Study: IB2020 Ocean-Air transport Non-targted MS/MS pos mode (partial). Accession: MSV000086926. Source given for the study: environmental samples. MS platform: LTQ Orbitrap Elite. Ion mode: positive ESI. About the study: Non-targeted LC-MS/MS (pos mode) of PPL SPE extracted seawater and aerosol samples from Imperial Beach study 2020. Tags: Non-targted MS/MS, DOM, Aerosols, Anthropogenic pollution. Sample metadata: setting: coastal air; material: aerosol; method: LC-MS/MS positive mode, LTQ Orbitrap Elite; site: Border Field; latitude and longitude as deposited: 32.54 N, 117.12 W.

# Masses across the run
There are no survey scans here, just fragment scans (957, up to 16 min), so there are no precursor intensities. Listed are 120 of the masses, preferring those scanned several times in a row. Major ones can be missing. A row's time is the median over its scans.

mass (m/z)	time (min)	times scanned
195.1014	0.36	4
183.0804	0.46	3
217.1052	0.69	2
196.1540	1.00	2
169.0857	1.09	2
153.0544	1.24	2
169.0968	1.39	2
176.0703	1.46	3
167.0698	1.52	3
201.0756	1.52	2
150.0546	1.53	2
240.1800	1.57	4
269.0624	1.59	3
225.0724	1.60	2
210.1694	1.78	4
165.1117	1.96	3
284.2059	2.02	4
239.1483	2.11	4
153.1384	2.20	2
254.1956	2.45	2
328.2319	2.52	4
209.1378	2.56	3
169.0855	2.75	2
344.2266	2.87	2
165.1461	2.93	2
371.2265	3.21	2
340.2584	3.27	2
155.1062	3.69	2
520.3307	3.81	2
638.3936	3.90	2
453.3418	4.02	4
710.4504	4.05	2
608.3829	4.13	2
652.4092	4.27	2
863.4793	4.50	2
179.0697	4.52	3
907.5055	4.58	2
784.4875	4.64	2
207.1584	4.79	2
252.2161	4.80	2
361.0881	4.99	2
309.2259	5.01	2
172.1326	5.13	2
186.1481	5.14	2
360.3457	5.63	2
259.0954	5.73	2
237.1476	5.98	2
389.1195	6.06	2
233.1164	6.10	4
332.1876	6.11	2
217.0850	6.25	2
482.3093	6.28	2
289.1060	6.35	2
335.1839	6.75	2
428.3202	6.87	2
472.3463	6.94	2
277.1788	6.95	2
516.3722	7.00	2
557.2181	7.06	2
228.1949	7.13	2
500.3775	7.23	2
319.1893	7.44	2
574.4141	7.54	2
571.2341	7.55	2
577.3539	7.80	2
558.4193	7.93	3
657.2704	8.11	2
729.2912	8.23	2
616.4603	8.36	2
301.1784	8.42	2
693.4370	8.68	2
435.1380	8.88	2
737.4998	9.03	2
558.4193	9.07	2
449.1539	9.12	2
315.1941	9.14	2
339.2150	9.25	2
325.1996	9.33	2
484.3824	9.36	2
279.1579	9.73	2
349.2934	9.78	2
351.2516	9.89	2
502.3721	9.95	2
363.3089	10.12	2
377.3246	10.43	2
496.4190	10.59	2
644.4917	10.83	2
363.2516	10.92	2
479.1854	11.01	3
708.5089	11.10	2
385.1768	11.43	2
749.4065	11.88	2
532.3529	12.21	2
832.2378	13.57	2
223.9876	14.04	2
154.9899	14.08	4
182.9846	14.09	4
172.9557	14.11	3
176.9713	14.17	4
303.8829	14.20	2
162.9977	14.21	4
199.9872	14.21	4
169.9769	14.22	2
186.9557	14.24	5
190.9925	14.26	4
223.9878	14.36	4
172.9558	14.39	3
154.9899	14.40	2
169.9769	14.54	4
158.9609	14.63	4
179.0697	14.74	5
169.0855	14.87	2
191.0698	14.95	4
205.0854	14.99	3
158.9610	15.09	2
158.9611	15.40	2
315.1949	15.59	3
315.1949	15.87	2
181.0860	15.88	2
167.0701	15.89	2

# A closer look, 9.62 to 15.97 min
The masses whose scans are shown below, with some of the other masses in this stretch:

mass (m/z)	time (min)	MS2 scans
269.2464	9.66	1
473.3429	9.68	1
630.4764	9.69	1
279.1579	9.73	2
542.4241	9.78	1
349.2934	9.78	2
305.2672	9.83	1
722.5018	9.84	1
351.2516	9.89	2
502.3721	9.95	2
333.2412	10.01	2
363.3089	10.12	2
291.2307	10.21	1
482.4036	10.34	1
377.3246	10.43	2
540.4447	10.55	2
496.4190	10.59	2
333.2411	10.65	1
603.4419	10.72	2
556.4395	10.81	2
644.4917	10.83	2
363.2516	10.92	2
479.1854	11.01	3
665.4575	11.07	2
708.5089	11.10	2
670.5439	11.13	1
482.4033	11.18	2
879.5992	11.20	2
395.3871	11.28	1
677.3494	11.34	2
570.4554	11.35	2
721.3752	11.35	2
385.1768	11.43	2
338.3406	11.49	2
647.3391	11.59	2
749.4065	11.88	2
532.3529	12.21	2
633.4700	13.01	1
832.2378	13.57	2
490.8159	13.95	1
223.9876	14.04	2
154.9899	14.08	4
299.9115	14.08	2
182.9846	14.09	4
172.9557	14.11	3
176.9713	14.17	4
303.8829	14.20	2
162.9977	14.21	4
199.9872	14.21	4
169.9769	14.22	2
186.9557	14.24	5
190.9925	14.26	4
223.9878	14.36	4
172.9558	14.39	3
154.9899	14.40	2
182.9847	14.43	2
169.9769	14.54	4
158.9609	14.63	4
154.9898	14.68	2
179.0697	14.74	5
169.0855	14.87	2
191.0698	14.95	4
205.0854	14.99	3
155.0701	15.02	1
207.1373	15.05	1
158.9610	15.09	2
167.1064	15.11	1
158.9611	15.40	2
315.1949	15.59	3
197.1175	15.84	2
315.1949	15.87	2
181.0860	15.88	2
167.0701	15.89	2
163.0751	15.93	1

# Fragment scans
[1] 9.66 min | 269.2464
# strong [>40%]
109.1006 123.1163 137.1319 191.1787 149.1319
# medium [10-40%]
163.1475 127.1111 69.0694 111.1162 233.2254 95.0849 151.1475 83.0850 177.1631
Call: Ion C17H33O2+, likely [M+H]+ of C17H32O2; structure open. (p = 0.85).
Ranked candidates for C17H32O2 [M+H]+:
  CC(O)CC1C(C)(O)CCC2C(C)(C)CCCC21C 16%
  something else 84%
Peaks:
  69.0694: C5H9+
  83.0850: C6H11+
  95.0849: C7H11+
  109.1006: C8H13+
  111.1162: C8H15+
  123.1163: C9H15+
  127.1111: C8H15O+
  137.1319: C10H17+
  151.1475: C11H19+
  191.1787: C14H23+
  233.2254: C17H29+ (2 H2O lost)

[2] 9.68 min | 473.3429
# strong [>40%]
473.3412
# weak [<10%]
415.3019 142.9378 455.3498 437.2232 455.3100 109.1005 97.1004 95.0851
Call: Composition C24H50NaO7+; not identified further. This ion alone may not settle the call.

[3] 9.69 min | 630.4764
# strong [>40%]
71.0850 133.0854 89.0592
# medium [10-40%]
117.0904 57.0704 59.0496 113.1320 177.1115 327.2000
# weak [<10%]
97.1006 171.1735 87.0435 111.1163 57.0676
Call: Ion C31H68NO11+, likely [M+NH4]+ of C31H64O11; structure open. (p = 0.98). Likely class: Organooxygen compounds.
Ranked candidates for C31H64O11 [M+NH4]+:
  CCCCCCCCOCC(C)OCC(C)OCC(C)OCCOCCOCCOCCOCCOCCOCCO (in silico) 14%
  CCCCC(CC)COCC(C)OCC(C)OCC(C)OCCOCCOCCOCCOCCOCCOCCO (in silico) 5%
  CCCCCCCCCCCOCCOCCOCCOCCOCCOCCOCCOCCOCCOCCO 4%
  something else 77%
Peaks:
  57.0704: C4H9+
  59.0496: C3H7O+
  71.0850: C5H11+
  87.0435: C4H7O2+
  89.0592: C4H9O2+
  97.1006: C7H13+
  111.1163: C8H15+
  113.1320: C8H17+
  117.0904: C6H13O2+
  133.0854: C6H13O3+
  171.1735: C11H23O+
  177.1115: C8H17O4+
  327.2000: C14H31O8+

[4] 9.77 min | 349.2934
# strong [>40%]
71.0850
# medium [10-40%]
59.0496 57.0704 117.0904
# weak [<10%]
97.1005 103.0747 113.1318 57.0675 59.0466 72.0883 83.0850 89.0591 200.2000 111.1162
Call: Ion C19H41O5+, likely [M+H]+ of C19H40O5; structure open. (p = 0.94). Likely class: Organooxygen compounds.
Peaks:
  57.0704: C4H9+
  59.0496: C3H7O+
  71.0850: C5H11+
  83.0850: C6H11+
  97.1005: C7H13+
  103.0747: C5H11O2+
  113.1318: C8H17+
  117.0904: C6H13O2+

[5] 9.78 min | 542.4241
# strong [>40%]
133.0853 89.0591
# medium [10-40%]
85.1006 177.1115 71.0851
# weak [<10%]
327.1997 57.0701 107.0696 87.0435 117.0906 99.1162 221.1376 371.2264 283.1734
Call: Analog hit: Polidocanol | CCCCCCCCCCCCOCCOCCOCCOCCOCCOCCOCCOCCOCCO | [M+NH4]+ | delta -58.0419 | -C3H6O. That gives C27H56O9 ([M+NH4]+). The formula is firmer than the structure.
Peaks:
  57.0701: C4H9+
  71.0851: C5H11+
  85.1006: C6H13+
  87.0435: C4H7O2+
  89.0591: C4H9O2+
  99.1162: C7H15+
  107.0696: C4H11O3+
  117.0906: C6H13O2+
  133.0853: C6H13O3+
  177.1115: C8H17O4+
  221.1376: C10H21O5+
  283.1734: C12H27O7+
  327.1997: C14H31O8+

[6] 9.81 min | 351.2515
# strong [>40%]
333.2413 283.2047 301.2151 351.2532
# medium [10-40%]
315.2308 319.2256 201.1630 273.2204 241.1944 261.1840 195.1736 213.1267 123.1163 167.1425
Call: Composition C21H35O4+; not identified further. (p = 1.00).
Peaks:
  123.1163: C9H15+
  167.1425: C11H19O+
  195.1736: C13H23O+
  201.1630: C15H21+
  241.1944: C18H25+
  261.1840: C17H25O2+ (C4H10O2 lost)
  273.2204: C19H29O+ (C2H6O3 lost)
  283.2047: C20H27O+
  301.2151: C20H29O2+
  315.2308: C21H31O2+ (2 H2O lost)
  319.2256: C20H31O3+ (CH4O lost)
  333.2413: C21H33O3+ (H2O lost)
  351.2532: C21H35O4+ precursor

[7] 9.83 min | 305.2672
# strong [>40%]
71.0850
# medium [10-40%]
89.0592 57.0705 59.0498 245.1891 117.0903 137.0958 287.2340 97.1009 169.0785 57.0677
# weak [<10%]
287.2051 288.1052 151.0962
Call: Ion C17H37O4+, likely [M+H]+ of C17H36O4; structure open. (p = 0.95).
Ranked candidates for C17H36O4 [M+H]+:
  CCCCC(CC)COCC(C)OCC(C)OCC(C)O 9%
  2-[2-(2-undecoxyethoxy)ethoxy]ethanol, CCCCCCCCCCCOCCOCCOCCO 7%
  2-[2-[2-(2-ethylhexoxy)propoxy]propoxy]propan-1-ol, CCCCC(CC)COC(C)COC(C)COC(C)CO 6%
  something else 78%
Peaks:
  57.0705: C4H9+
  59.0498: C3H7O+
  71.0850: C5H11+
  97.1009: C7H13+
  117.0903: C6H13O2+
  137.0958: C9H13O+
  151.0962: C6H15O4+

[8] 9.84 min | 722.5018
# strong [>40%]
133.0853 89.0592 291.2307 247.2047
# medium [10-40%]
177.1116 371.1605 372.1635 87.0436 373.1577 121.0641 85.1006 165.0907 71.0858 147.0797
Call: Composition C37H72NO12+; not identified further. (p = 0.98). Likely class: Phenol ethers.
Peaks:
  71.0858: C5H11+
  85.1006: C6H13+
  87.0436: C4H7O2+
  89.0592: C4H9O2+
  121.0641: C8H9O+
  133.0853: C6H13O3+
  147.0797: C10H11O+
  165.0907: C10H13O2+
  177.1116: C8H17O4+
  247.2047: C17H27O+
  291.2307: C19H31O2+
  372.1635: C17H26NO8+

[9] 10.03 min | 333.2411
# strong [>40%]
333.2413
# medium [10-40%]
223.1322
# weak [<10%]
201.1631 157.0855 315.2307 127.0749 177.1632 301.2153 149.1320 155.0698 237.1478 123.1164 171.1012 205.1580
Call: Composition C21H33O3+; not identified further. (p = 1.00). Likely class: Prenol lipids.
Peaks:
  123.1164: C9H15+
  127.0749: C7H11O2+
  149.1320: C11H17+
  155.0698: C8H11O3+
  157.0855: C8H13O3+
  171.1012: C9H15O3+
  177.1632: C13H21+
  201.1631: C15H21+
  205.1580: C14H21O+
  223.1322: C13H19O3+
  237.1478: C14H21O3+ (C7H12 lost)
  301.2153: C20H29O2+ (CH4O lost)
  315.2307: C21H31O2+ (H2O lost)
  333.2413: C21H33O3+ precursor

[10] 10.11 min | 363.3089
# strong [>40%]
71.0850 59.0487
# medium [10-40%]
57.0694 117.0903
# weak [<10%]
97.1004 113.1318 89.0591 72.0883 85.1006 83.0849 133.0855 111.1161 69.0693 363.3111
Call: Ion C20H43O5+, likely [M+H]+ of C20H42O5; structure open. (p = 0.99). Likely class: Organooxygen compounds.
Ranked candidates for C20H42O5 [M+H]+:
  CCCCC(CC)COCC(C)OCC(C)OCC(C)OCC(C)O 17%
  CCCCCCCCOCC(C)OCC(C)OCC(C)OCC(C)O 14%
  3,6,9,12-Tetraoxatetracosan-1-ol, CCCCCCCCCCCCOCCOCCOCCOCCO 7%
  2-[2-[2-(2-octoxypropoxy)propoxy]propoxy]propan-1-ol, CCCCCCCCOC(C)COC(C)COC(C)COC(C)CO 4%
  CCCCC(CC)COC(C)COC(C)COC(C)COC(C)CO 3%
  something else 55%
Peaks:
  57.0694: C4H9+
  59.0487: C3H7O+
  71.0850: C5H11+
  83.0849: C6H11+
  85.1006: C6H13+
  97.1004: C7H13+
  113.1318: C8H17+
  117.0903: C6H13O2+
  363.3111: C20H43O5+ precursor

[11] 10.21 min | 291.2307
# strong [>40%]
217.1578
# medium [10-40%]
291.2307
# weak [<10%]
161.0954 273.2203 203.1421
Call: Ion C19H31O2+, likely [M+H]+ of C19H30O2; structure open. (p = 0.85).
Peaks:
  161.0954: C11H13O+
  217.1578: C15H21O+ (C4H10O lost)
  273.2203: C19H29O+ (H2O lost)
  291.2307: C19H31O2+ precursor

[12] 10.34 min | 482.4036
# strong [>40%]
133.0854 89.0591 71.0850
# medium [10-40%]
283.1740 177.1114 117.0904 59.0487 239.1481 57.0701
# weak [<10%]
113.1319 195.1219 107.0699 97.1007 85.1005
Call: Ion C25H56NO7+, likely [M+NH4]+ of C25H52O7; structure open. (p = 0.96). Likely class: Organooxygen compounds.
Peaks:
  57.0701: C4H9+
  59.0487: C3H7O+
  71.0850: C5H11+
  85.1005: C6H13+
  97.1007: C7H13+
  107.0699: C4H11O3+
  113.1319: C8H17+
  117.0904: C6H13O2+
  195.1219: C8H19O5+
  239.1481: C10H23O6+
  283.1740: C12H27O7+

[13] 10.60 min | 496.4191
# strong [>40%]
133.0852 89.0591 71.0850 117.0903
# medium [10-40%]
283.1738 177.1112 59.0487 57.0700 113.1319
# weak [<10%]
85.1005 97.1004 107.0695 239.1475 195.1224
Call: Ion C26H58NO7+, likely [M+NH4]+ of C26H54O7; structure open. (p = 0.98).
Ranked candidates for C26H54O7 [M+NH4]+:
  3,6,9,12,15,18-Hexaoxadotriacontan-1-ol, CCCCCCCCCCCCCCOCCOCCOCCOCCOCCOCCO 24%
  something else 76%
Peaks:
  57.0700: C4H9+
  59.0487: C3H7O+
  71.0850: C5H11+
  85.1005: C6H13+
  97.1004: C7H13+
  107.0695: C4H11O3+
  113.1319: C8H17+
  117.0903: C6H13O2+
  195.1224: C8H19O5+
  239.1475: C10H23O6+
  283.1738: C12H27O7+

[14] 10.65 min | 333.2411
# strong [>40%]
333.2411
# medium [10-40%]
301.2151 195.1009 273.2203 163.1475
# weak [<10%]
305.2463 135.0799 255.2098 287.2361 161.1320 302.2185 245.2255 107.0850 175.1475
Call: Composition C21H33O3+; not identified further. (p = 1.00).
Peaks:
  135.0799: C9H11O+
  161.1320: C12H17+
  163.1475: C12H19+
  195.1009: C11H15O3+
  245.2255: C18H29+ (C3H4O3 lost)
  255.2098: C19H27+ (C2H6O3 lost)
  273.2203: C19H29O+ (C2H4O2 lost)
  287.2361: C20H31O+ (CH2O2 lost)
  301.2151: C20H29O2+ (CH4O lost)
  305.2463: C20H33O2+ (CO lost)
  333.2411: C21H33O3+ precursor

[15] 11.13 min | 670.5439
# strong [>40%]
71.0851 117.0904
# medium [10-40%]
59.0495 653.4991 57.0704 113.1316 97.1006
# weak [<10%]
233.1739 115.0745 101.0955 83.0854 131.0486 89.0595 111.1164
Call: Ion C35H76NO10+, likely [M+NH4]+ of C35H72O10; structure open. (p = 0.90). Likely class: Organooxygen compounds.
Ranked candidates for C35H72O10 [M+NH4]+:
  CCCCCCCCOCC(C)OCC(C)OCC(C)OCC(C)OCC(C)OCC(C)OCC(C)OCC(C)OCC(C)O (in silico) 13%
  something else 87%
Peaks:
  57.0704: C4H9+
  59.0495: C3H7O+
  71.0851: C5H11+
  83.0854: C6H11+
  97.1006: C7H13+
  101.0955: C6H13O+
  111.1164: C8H15+
  113.1316: C8H17+
  115.0745: C6H11O2+
  117.0904: C6H13O2+
  131.0486: C9H7O+
  233.1739: C12H25O4+

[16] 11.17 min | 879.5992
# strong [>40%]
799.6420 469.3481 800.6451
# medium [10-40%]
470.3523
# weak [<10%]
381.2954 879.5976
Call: Best ion formula, uncertain: C44H88NaO15+. This ion alone may not settle the call. Some main peaks are unassigned, so the spectrum may be mixed.

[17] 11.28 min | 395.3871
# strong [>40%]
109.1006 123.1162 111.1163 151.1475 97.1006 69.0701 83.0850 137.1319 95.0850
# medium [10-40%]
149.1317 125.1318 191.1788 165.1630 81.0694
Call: Ion C26H51O2+, likely [M+H]+ of C26H50O2; structure open. (p = 0.81).
Peaks:
  69.0701: C5H9+
  81.0694: C6H9+
  83.0850: C6H11+
  95.0850: C7H11+
  97.1006: C7H13+
  109.1006: C8H13+
  111.1163: C8H15+
  123.1162: C9H15+
  125.1318: C9H17+
  137.1319: C10H17+
  149.1317: C11H17+
  151.1475: C11H19+
  165.1630: C12H21+
  191.1788: C14H23+

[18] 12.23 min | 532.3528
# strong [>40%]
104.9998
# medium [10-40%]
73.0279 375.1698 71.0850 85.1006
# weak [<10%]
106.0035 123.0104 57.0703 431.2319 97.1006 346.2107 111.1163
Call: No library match. Formula: undetermined. Small ions: 85.1006 C6H13+, 73.0279 C3H5O2+, 71.0850 C5H11+.

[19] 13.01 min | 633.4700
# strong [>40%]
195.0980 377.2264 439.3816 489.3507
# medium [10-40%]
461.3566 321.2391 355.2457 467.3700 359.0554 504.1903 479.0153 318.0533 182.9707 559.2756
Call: Best ion formula, uncertain: C36H66NaO7+.

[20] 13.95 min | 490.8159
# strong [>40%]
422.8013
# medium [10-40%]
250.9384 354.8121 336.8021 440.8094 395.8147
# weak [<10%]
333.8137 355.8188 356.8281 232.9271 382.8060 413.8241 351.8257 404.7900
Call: Reads as inorganic or metal-containing ion. (p = 0.65)

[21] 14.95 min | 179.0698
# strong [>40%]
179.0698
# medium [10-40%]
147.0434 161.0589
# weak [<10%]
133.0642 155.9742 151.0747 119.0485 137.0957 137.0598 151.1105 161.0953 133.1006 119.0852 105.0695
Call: Composition C10H11O3+; not identified further. Possibly formed in the source. (p = 1.00).
Peaks:
  105.0695: C8H9+ (C2H2O3 lost)
  119.0485: C8H7O+ (C2H4O2 lost)
  133.0642: C9H9O+ (CH2O2 lost)
  137.0598: C8H9O2+ (C2H2O lost)
  147.0434: C9H7O2+ (CH4O lost)
  151.0747: C9H11O2+ (CO lost)
  161.0589: C10H9O2+ (H2O lost)
  179.0698: C10H11O3+ precursor

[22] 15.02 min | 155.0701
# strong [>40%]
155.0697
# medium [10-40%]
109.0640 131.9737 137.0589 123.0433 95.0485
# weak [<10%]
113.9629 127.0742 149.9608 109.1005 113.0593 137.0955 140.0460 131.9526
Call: Composition C8H11O3+; not identified further. (p = 0.99).
Peaks:
  95.0485: C6H7O+ (C2H4O2 lost)
  109.0640: C7H9O+ (CH2O2 lost)
  113.0593: C6H9O2+ (C2H2O lost)
  123.0433: C7H7O2+ (CH4O lost)
  127.0742: C7H11O2+ (CO lost)
  137.0589: C8H9O2+ (H2O lost)
  140.0460: C7H8O3+•
  155.0697: C8H11O3+ precursor

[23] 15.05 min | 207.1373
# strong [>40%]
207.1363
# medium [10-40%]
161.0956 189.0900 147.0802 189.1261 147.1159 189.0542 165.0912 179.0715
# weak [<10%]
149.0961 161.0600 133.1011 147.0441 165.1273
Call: Composition C13H19O2+; not identified further. (p = 1.00).
Peaks:
  133.1011: C10H13+ (C3H6O2 lost)
  147.0802: C10H11O+ (C3H8O lost)
  147.1159: C11H15+ (C2H4O2 lost)
  149.0961: C10H13O+ (C3H6O lost)
  161.0956: C11H13O+ (C2H6O lost)
  165.0912: C10H13O2+ (C3H6 lost)
  165.1273: C11H17O+ (C2H2O lost)
  189.1261: C13H17O+ (H2O lost)
  207.1363: C13H19O2+ precursor

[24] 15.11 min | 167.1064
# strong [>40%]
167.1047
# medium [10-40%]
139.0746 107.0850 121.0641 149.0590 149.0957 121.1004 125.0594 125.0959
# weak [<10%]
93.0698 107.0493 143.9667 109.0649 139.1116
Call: Ion C10H15O2+, likely [M+H]+ of C10H14O2; structure open. (p = 0.93).
Ranked candidates for C10H14O2 [M+H]+:
  Camphorquinone, CC12CCC(C(=O)C1=O)C2(C)C 7%
  Oxocamphor, CC1(C)C2CCC1(C=O)C(=O)C2 4%
  C=C(C)C1CC(=O)C2(C)OC2C1 4%
  6a-hydroxy-3,6-dimethyl-1,3,3a,4-tetrahydropentalen-2-one, CC1=CCC2C(C)C(=O)CC12O 3%
  something else 82%
Peaks:
  93.0698: C7H9+ (C3H6O2 lost)
  107.0493: C7H7O+ (C3H8O lost)
  107.0850: C8H11+ (C2H4O2 lost)
  109.0649: C7H9O+ (C3H6O lost)
  121.0641: C8H9O+ (C2H6O lost)
  121.1004: C9H13+ (CH2O2 lost)
  125.0594: C7H9O2+ (C3H6 lost)
  125.0959: C8H13O+ (C2H2O lost)
  139.0746: C8H11O2+ (C2H4 lost)
  139.1116: C9H15O+ (CO lost)
  149.0957: C10H13O+ (H2O lost)
  167.1047: C10H15O2+ precursor

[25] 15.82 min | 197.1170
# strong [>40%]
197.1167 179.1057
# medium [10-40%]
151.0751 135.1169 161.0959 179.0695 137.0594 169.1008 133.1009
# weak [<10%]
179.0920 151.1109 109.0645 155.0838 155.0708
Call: Ion C11H17O3+, likely [M+H]+ of C11H16O3; structure open. (p = 0.92).
Ranked candidates for C11H16O3 [M+H]+:
  Loliolide, CC1(C)CC(O)CC2(C)OC(=O)C=C12 42%
  something else 58%
Peaks:
  109.0645: C7H9O+ (C4H8O2 lost)
  133.1009: C10H13+ (CH2O2 + H2O lost)
  135.1169: C10H15+ (CH2O3 lost)
  137.0594: C8H9O2+ (C3H8O lost)
  151.0751: C9H11O2+ (C2H6O lost)
  151.1109: C10H15O+ (CH2O2 lost)
  161.0959: C11H13O+ (2 H2O lost)
  179.1057: C11H15O2+ (H2O lost)
  197.1167: C11H17O3+ precursor

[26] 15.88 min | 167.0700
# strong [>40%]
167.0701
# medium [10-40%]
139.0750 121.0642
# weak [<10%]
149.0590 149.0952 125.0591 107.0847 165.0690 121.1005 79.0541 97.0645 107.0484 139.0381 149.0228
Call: Composition C9H11O3+; not identified further. (p = 1.00).
Peaks:
  79.0541: C6H7+ (C3H4O3 lost)
  97.0645: C6H9O+ (C3H2O2 lost)
  107.0484: C7H7O+ (C2H4O2 lost)
  121.0642: C8H9O+ (CH2O2 lost)
  125.0591: C7H9O2+ (C2H2O lost)
  139.0381: C7H7O3+ (C2H4 lost)
  139.0750: C8H11O2+ (CO lost)
  149.0590: C9H9O2+ (H2O lost)
  167.0701: C9H11O3+ precursor

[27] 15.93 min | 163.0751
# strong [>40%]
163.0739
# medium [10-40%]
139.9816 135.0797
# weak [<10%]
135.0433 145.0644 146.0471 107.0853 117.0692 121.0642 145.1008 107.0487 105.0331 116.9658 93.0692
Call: Composition C10H11O2+; not identified further. (p = 1.00).
Peaks:
  93.0692: C7H9+ (C3H2O2 lost)
  105.0331: C7H5O+ (C3H6O lost)
  107.0487: C7H7O+ (C3H4O lost)
  107.0853: C8H11+ (C2O2 lost)
  117.0692: C9H9+ (CH2O2 lost)
  121.0642: C8H9O+ (C2H2O lost)
  135.0433: C8H7O2+ (C2H4 lost)
  135.0797: C9H11O+ (CO lost)
  145.0644: C10H9O+ (H2O lost)
  163.0739: C10H11O2+ precursor

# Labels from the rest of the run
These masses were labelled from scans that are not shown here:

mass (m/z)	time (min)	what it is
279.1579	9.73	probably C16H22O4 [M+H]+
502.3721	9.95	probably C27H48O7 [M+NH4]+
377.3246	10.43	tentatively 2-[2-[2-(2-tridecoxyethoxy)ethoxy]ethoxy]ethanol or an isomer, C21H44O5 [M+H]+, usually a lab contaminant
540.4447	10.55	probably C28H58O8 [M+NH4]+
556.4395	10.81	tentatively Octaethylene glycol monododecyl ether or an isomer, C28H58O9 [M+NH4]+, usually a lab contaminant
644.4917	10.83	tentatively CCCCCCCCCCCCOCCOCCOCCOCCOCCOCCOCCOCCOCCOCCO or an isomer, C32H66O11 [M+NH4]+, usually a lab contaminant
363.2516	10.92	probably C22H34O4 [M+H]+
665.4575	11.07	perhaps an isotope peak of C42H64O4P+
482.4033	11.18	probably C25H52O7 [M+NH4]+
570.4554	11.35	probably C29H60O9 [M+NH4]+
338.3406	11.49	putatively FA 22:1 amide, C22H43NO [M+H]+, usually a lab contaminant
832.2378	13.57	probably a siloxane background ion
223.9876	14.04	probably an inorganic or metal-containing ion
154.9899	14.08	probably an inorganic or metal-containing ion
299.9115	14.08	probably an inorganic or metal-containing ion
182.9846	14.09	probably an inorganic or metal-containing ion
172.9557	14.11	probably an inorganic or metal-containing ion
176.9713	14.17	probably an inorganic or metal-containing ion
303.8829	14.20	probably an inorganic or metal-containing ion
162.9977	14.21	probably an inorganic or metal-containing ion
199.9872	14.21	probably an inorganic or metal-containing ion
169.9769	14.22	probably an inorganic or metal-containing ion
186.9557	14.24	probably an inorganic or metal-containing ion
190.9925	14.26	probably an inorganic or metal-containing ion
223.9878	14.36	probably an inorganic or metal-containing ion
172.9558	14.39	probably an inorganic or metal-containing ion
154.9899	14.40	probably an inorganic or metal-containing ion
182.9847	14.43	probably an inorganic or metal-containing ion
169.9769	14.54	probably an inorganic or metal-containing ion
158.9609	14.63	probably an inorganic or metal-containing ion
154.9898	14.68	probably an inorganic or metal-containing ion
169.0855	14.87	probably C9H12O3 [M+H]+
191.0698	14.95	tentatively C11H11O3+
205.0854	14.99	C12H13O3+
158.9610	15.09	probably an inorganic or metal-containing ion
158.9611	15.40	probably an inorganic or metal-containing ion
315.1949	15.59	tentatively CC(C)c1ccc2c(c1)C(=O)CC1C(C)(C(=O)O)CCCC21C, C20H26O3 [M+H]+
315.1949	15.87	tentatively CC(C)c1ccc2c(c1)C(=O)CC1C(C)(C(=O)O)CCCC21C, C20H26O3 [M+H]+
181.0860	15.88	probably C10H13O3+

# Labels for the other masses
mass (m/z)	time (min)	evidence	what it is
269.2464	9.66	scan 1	probably C17H32O2 [M+H]+
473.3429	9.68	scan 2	probably C24H50NaO7+
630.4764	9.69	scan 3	probably C31H64O11 [M+NH4]+
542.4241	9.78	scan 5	probably C27H56O9 [M+NH4]+
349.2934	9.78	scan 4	probably C19H40O5 [M+H]+
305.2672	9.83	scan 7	probably C17H36O4 [M+H]+
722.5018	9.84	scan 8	C37H72NO12+
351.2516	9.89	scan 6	C21H35O4+
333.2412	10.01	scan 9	C21H33O3+
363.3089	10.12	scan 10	probably C20H42O5 [M+H]+
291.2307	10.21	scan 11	probably C19H30O2 [M+H]+
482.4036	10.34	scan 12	probably C25H52O7 [M+NH4]+
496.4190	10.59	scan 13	probably C26H54O7 [M+NH4]+
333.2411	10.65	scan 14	C21H33O3+
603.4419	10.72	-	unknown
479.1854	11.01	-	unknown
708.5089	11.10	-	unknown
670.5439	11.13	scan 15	probably C35H72O10 [M+NH4]+
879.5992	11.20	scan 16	tentatively C44H88NaO15+ (the spectrum may be mixed)
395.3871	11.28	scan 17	probably C26H50O2 [M+H]+
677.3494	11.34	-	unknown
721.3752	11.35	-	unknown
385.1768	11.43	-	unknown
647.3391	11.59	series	likely an ethoxylated polymer, in a series 44.026 Da apart in neutral mass
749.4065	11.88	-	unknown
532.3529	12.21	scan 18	unknown
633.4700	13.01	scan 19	tentatively C36H66NaO7+
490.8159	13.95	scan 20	probably an inorganic or metal-containing ion
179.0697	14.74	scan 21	C10H11O3+
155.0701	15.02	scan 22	C8H11O3+
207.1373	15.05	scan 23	C13H19O2+
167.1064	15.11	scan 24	probably C10H14O2 [M+H]+
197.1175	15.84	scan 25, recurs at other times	probably C11H16O3 [M+H]+ (perhaps background, or a peak's tail)
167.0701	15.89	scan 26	C9H11O3+
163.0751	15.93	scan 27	C10H11O2+